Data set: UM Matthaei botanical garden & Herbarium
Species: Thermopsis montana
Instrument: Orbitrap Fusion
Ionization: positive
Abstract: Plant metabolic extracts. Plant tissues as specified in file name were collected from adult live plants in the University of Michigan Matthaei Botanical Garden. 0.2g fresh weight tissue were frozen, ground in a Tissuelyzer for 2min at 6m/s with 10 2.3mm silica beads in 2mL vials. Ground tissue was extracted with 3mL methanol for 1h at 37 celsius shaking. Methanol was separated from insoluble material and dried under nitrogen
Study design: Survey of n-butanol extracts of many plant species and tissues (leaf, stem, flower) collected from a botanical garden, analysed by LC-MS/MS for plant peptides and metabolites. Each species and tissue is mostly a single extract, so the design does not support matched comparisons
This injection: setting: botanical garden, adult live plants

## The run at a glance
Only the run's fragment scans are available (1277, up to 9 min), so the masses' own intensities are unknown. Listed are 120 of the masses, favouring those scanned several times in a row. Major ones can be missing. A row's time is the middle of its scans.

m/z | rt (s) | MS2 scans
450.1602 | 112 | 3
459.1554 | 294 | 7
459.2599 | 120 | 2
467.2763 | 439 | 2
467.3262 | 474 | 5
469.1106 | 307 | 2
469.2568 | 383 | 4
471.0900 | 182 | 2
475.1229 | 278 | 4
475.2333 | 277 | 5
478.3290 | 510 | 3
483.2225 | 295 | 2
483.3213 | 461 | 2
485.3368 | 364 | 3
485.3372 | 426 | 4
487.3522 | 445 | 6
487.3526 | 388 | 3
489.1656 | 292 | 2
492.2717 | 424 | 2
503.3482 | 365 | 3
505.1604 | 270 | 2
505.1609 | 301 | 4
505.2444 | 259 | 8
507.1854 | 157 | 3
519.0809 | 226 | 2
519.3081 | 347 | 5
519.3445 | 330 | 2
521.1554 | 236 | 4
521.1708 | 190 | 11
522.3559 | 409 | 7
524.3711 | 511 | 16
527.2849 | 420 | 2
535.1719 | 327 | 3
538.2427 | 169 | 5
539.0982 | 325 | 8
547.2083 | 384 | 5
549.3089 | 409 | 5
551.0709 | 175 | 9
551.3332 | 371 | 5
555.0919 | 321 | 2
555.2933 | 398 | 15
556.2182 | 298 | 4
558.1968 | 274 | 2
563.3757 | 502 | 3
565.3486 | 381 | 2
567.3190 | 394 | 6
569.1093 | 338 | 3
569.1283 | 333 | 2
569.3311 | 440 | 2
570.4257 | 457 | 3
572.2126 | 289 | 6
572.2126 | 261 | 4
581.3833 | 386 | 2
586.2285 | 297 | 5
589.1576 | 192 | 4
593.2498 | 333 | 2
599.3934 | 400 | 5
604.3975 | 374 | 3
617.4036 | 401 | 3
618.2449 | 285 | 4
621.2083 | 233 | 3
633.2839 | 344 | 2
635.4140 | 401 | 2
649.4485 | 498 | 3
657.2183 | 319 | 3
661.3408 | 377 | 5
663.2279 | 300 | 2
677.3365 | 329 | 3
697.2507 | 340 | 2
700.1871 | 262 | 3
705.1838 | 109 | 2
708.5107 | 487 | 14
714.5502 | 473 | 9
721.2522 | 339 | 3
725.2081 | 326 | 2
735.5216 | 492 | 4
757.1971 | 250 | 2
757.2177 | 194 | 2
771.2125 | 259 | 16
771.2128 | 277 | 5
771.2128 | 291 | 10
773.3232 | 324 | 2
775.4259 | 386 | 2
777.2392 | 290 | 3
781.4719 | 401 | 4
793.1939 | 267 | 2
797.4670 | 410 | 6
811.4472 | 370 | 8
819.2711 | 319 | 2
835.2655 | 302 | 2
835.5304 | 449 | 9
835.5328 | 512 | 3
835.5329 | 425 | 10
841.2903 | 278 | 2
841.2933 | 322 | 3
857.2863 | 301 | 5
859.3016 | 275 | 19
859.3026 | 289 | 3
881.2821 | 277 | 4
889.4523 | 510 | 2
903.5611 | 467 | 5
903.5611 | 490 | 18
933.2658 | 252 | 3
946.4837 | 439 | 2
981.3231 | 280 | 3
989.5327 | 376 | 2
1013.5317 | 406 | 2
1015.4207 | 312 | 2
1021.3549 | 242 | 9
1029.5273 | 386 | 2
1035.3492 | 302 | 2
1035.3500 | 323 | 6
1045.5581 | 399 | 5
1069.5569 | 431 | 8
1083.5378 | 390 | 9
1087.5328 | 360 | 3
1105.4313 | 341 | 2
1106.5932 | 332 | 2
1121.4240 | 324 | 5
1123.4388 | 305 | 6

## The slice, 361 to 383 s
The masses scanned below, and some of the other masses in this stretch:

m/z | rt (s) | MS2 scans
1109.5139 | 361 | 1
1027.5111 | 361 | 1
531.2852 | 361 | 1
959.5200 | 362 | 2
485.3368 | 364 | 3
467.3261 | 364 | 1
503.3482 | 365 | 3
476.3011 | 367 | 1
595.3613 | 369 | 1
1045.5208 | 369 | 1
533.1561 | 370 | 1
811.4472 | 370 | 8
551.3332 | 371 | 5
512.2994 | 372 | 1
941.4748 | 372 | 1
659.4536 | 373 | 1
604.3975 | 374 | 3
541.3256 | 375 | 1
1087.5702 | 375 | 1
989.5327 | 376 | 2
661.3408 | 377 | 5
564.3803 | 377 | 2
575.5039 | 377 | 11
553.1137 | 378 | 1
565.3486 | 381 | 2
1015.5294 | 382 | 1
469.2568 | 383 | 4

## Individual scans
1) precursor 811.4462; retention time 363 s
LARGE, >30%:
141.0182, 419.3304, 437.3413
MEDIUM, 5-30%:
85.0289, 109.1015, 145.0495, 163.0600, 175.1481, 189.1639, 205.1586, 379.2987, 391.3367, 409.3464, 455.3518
Peaks explained: 437.3413 C30H45O2+, 419.3304 C30H43O+. Ion C42H67O15+, likely [M+H]+ of C42H66O15; structure open.
Possible structures for C42H66O15 [M+H]+ (probability):
  Azukisaponin III, CC1(C(=O)O)CCC2(C)CCC3(C)C(=CCC4C5(C)CCC(OC6OC(C(=O)O)C(O)C(O)C6OC6OC(CO)C(O)C(O)C6O)C(C)(CO)C5CCC43C)C2C1 (0.12)
  not listed (0.88)

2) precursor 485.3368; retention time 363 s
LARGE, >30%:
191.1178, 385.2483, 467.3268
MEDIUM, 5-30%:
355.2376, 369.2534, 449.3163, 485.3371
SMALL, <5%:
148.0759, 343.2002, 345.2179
Assigned product ions: 467.3268 C29H43N2O3+, 385.2483 C23H33N2O3+, 355.2376 C22H31N2O2+, 191.1178 C11H15N2O+. Ion C29H45N2O4+, likely [M+H]+ of C29H44N2O4; structure open.

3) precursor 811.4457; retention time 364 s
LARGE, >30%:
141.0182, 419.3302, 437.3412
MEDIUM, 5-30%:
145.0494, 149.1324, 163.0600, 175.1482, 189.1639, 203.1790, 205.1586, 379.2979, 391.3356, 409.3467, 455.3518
Ion C42H67O15+, likely [M+H]+ of C42H66O15; structure open.
Possible structures for C42H66O15 [M+H]+ (probability):
  Azukisaponin III, CC1(C(=O)O)CCC2(C)CCC3(C)C(=CCC4C5(C)CCC(OC6OC(C(=O)O)C(O)C(O)C6OC6OC(CO)C(O)C(O)C6O)C(C)(CO)C5CCC43C)C2C1 (0.12)
  not listed (0.88)

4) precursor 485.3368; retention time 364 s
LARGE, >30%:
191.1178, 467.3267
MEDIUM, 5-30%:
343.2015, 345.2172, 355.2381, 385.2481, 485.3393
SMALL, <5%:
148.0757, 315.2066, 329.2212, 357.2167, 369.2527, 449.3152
Ion C29H45N2O4+, likely [M+H]+ of C29H44N2O4; structure open.

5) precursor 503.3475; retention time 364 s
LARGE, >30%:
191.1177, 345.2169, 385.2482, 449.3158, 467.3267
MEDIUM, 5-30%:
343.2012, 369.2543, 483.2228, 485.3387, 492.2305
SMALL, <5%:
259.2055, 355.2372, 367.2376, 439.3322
Composition C29H47N2O5+; not identified further.

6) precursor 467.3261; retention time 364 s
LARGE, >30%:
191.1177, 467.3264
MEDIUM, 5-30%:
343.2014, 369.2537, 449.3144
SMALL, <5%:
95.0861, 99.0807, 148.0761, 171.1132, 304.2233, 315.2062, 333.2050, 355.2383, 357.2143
Appears at about the same time as scan 2, and together they fit one molecule, C29H44N2O4, as [M+H]+ there and [M+H-H2O]+ here. The ion is then C29H43N2O3+.

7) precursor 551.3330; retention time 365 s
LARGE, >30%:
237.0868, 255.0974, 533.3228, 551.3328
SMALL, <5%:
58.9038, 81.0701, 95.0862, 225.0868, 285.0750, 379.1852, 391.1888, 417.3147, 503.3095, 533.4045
Assigned product ions: 533.3228 C29H45N2O7+, 255.0974 C11H15N2O5+, 237.0868 C11H13N2O4+. Tentative composition C29H47N2O8+.

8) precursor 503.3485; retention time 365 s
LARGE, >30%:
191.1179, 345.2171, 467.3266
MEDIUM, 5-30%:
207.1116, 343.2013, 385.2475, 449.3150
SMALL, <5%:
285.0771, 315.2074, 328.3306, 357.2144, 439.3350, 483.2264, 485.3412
Ion C29H47N2O5+, likely [M+H]+ of C29H46N2O5; structure open.

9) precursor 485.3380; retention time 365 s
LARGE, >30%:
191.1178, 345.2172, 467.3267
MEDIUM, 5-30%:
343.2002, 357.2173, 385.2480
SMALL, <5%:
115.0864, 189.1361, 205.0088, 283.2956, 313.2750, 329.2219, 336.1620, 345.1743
Elutes with scan 8, and together they fit one molecule, C29H46N2O5, as [M+H]+ there and [M+H-H2O]+ here. That would make the ion C29H45N2O4+.

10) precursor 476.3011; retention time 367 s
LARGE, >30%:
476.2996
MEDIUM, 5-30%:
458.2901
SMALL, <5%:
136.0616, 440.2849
Tentative composition C27H42NO6+.

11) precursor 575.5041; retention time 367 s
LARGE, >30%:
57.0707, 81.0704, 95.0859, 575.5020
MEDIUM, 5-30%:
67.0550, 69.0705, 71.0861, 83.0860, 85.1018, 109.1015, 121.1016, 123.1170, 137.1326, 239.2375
Ion C37H67O4+, likely [M+H-H2O]+ of C37H68O5; structure open.

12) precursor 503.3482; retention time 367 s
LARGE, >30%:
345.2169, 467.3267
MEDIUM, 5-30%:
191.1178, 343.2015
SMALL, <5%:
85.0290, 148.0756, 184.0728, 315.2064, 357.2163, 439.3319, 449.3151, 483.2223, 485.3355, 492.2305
Assigned product ions: 467.3267 C29H43N2O3+, 345.2169 C20H29N2O3+, 191.1178 C11H15N2O+. Ion C29H47N2O5+, likely [M+H]+ of C29H46N2O5; structure open.

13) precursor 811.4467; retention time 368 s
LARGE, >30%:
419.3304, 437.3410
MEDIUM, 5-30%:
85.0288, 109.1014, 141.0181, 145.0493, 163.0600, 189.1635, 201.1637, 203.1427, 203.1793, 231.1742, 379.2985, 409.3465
Peaks explained: 437.3410 C30H45O2+, 419.3304 C30H43O+, 409.3465 C29H45O+, 231.1742 C16H23O+, 163.0600 C6H11O5+, 141.0181 C6H5O4+. Ion C42H67O15+, likely [M+H]+ of C42H66O15; structure open.
Possible structures for C42H66O15 [M+H]+ (probability):
  Azukisaponin III, CC1(C(=O)O)CCC2(C)CCC3(C)C(=CCC4C5(C)CCC(OC6OC(C(=O)O)C(O)C(O)C6OC6OC(CO)C(O)C(O)C6O)C(C)(CO)C5CCC43C)C2C1 (0.12)
  not listed (0.88)

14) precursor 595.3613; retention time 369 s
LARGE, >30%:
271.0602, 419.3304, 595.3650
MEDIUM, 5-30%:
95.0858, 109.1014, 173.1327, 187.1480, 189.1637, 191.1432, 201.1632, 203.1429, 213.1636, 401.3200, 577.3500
Tentative composition C36H51O7+.

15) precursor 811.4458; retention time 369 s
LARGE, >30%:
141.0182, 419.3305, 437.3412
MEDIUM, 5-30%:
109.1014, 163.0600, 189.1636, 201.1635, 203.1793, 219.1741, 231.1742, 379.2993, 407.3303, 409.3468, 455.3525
Ion C42H67O15+, likely [M+H]+ of C42H66O15; structure open.
Possible structures for C42H66O15 [M+H]+ (probability):
  Azukisaponin III, CC1(C(=O)O)CCC2(C)CCC3(C)C(=CCC4C5(C)CCC(OC6OC(C(=O)O)C(O)C(O)C6OC6OC(CO)C(O)C(O)C6O)C(C)(CO)C5CCC43C)C2C1 (0.12)
  not listed (0.88)

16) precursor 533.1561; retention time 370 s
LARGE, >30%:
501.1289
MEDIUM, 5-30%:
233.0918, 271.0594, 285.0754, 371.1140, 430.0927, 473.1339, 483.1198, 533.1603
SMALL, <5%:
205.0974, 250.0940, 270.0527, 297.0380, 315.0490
Tentative composition C28H25N2O9+. Another ion of the same compound would help confirm this.

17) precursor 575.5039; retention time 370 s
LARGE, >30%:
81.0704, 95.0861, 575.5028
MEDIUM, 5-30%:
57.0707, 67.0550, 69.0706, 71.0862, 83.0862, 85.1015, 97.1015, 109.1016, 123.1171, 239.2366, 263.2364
Ion C37H67O4+, likely [M+H-H2O]+ of C37H68O5; structure open. Likely class: Glycerolipids.

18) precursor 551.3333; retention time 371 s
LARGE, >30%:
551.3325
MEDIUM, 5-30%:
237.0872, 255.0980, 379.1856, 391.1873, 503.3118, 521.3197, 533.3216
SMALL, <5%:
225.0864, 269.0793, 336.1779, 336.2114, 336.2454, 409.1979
Fragments: 533.3216 C29H45N2O7+, 503.3118 C28H43N2O6+, 255.0980 C11H15N2O5+, 237.0872 C11H13N2O4+. Tentative composition C29H47N2O8+.

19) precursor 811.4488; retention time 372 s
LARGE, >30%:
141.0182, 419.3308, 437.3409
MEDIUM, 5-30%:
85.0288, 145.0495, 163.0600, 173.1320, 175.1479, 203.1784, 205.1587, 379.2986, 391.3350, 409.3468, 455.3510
Ion C42H67O15+, likely [M+H]+ of C42H66O15; structure open.
Possible structures for C42H66O15 [M+H]+ (probability):
  Azukisaponin III, CC1(C(=O)O)CCC2(C)CCC3(C)C(=CCC4C5(C)CCC(OC6OC(C(=O)O)C(O)C(O)C6OC6OC(CO)C(O)C(O)C6O)C(C)(CO)C5CCC43C)C2C1 (0.12)
  not listed (0.88)

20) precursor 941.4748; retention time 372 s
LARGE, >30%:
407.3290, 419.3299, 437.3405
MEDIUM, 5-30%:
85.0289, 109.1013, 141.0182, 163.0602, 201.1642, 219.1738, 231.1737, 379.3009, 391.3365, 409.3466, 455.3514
Assigned ions: 437.3405 C30H45O2+, 419.3299 C30H43O+, 141.0182 C6H5O4+. Tentative composition C47H73O19+. Likely class: Prenol lipids.

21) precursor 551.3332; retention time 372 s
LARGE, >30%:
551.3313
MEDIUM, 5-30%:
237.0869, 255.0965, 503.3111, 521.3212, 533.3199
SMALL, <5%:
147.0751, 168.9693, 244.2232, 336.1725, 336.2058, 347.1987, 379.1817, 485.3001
Assigned ions: 533.3199 C29H45N2O7+, 503.3111 C28H43N2O6+. Tentative composition C29H47N2O8+.

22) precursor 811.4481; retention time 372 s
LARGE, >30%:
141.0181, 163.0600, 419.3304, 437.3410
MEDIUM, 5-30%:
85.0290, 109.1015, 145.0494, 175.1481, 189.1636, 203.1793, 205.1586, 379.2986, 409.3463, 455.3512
Ion C42H67O15+, likely [M+H]+ of C42H66O15; structure open.
Possible structures for C42H66O15 [M+H]+ (probability):
  Azukisaponin III, CC1(C(=O)O)CCC2(C)CCC3(C)C(=CCC4C5(C)CCC(OC6OC(C(=O)O)C(O)C(O)C6OC6OC(CO)C(O)C(O)C6O)C(C)(CO)C5CCC43C)C2C1 (0.12)
  not listed (0.88)

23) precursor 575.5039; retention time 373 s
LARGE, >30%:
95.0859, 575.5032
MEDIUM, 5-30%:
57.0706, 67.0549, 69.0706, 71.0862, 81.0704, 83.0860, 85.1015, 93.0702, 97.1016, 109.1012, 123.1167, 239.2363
Ion C37H67O4+, likely [M+H-H2O]+ of C37H68O5; structure open.

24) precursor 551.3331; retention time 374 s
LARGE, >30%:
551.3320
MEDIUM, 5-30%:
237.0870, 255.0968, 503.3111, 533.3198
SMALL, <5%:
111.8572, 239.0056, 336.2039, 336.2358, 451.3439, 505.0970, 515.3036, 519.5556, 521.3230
Tentative composition C29H47N2O8+.

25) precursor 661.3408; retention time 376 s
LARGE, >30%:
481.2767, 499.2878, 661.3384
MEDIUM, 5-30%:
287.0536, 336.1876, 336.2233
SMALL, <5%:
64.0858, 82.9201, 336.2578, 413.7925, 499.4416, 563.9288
Tentative composition C30H54NaO14+.

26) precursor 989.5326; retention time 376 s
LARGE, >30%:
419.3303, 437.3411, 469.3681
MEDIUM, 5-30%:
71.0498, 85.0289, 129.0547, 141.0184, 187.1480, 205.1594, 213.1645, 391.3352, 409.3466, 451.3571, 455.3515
Ion C49H81O20+, likely [M+H]+ of C49H80O20; structure open.

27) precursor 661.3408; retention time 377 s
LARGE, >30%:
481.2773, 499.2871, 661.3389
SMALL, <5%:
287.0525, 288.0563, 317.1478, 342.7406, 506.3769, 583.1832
Tentative composition C30H54NaO14+.

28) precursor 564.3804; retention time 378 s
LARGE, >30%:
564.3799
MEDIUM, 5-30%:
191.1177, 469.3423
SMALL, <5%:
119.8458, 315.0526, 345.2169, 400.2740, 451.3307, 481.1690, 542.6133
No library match. Ranked ion formulas (unconfirmed): C34H50N3O4+, score 0.13.

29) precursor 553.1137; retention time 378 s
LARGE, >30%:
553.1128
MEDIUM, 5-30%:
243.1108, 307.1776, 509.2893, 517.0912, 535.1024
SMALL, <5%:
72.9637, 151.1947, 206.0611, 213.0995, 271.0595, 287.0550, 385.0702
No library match. Formula: undetermined. Losses from the precursor: H2O to 535.1024, 2 H2O to 517.0912.

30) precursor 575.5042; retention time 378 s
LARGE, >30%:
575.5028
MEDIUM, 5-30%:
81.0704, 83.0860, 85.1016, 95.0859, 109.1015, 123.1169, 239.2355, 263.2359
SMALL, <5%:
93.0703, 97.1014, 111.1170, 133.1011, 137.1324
Ion C37H67O4+, likely [M+H-H2O]+ of C37H68O5; structure open. This scan alone may not settle the call.

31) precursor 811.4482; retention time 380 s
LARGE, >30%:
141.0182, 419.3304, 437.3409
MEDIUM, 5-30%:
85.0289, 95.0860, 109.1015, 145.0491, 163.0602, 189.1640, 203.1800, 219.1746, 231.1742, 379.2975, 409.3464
Ion C42H67O15+, likely [M+H]+ of C42H66O15; structure open.

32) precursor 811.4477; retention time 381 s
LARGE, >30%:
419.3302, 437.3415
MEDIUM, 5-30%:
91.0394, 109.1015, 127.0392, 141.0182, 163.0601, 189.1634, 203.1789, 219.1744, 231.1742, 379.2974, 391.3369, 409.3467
Assigned ions: 437.3415 C30H45O2+, 419.3302 C30H43O+. Ion C42H67O15+, likely [M+H]+ of C42H66O15; structure open.
Possible structures for C42H66O15 [M+H]+ (probability):
  Azukisaponin III, CC1(C(=O)O)CCC2(C)CCC3(C)C(=CCC4C5(C)CCC(OC6OC(C(=O)O)C(O)C(O)C6OC6OC(CO)C(O)C(O)C6O)C(C)(CO)C5CCC43C)C2C1 (0.12)
  not listed (0.88)

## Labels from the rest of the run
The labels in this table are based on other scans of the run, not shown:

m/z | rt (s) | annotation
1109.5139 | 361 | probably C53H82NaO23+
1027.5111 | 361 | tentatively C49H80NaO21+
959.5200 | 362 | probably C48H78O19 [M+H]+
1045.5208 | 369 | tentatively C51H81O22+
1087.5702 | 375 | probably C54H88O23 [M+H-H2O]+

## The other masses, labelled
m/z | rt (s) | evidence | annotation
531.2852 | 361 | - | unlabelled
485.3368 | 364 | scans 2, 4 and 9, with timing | probably [M+H-H2O]+ of the molecule that gives 503.3482 (C29H46N2O5)
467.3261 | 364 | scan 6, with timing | probably [M+H-2H2O]+ of the molecule that gives 503.3482 (C29H46N2O5)
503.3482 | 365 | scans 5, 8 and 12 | probably C29H46N2O5 [M+H]+
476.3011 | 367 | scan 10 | tentatively C27H42NO6+
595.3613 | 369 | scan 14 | tentatively C36H51O7+
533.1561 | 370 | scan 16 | tentatively C28H25N2O9+
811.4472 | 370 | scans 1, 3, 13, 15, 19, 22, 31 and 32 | probably C42H66O15 [M+H]+
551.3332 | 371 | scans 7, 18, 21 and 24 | tentatively C29H47N2O8+
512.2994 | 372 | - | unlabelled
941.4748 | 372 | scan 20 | tentatively C47H73O19+
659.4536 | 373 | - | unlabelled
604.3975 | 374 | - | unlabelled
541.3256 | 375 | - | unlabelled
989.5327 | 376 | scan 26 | probably C49H80O20 [M+H]+
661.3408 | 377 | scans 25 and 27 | tentatively C30H54NaO14+
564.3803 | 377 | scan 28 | unlabelled
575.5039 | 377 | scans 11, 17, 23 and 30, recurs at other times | probably C37H68O5 [M+H-H2O]+ (perhaps background, or a peak's tail)
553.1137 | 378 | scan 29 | unlabelled
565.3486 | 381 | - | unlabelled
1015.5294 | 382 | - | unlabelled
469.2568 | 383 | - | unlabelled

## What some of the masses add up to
- At 365 s, 3 masses probably come from one molecule, C29H46N2O5: 503.3482 [M+H]+, 485.3368 [M+H-H2O]+ and 467.3261 [M+H-2H2O]+.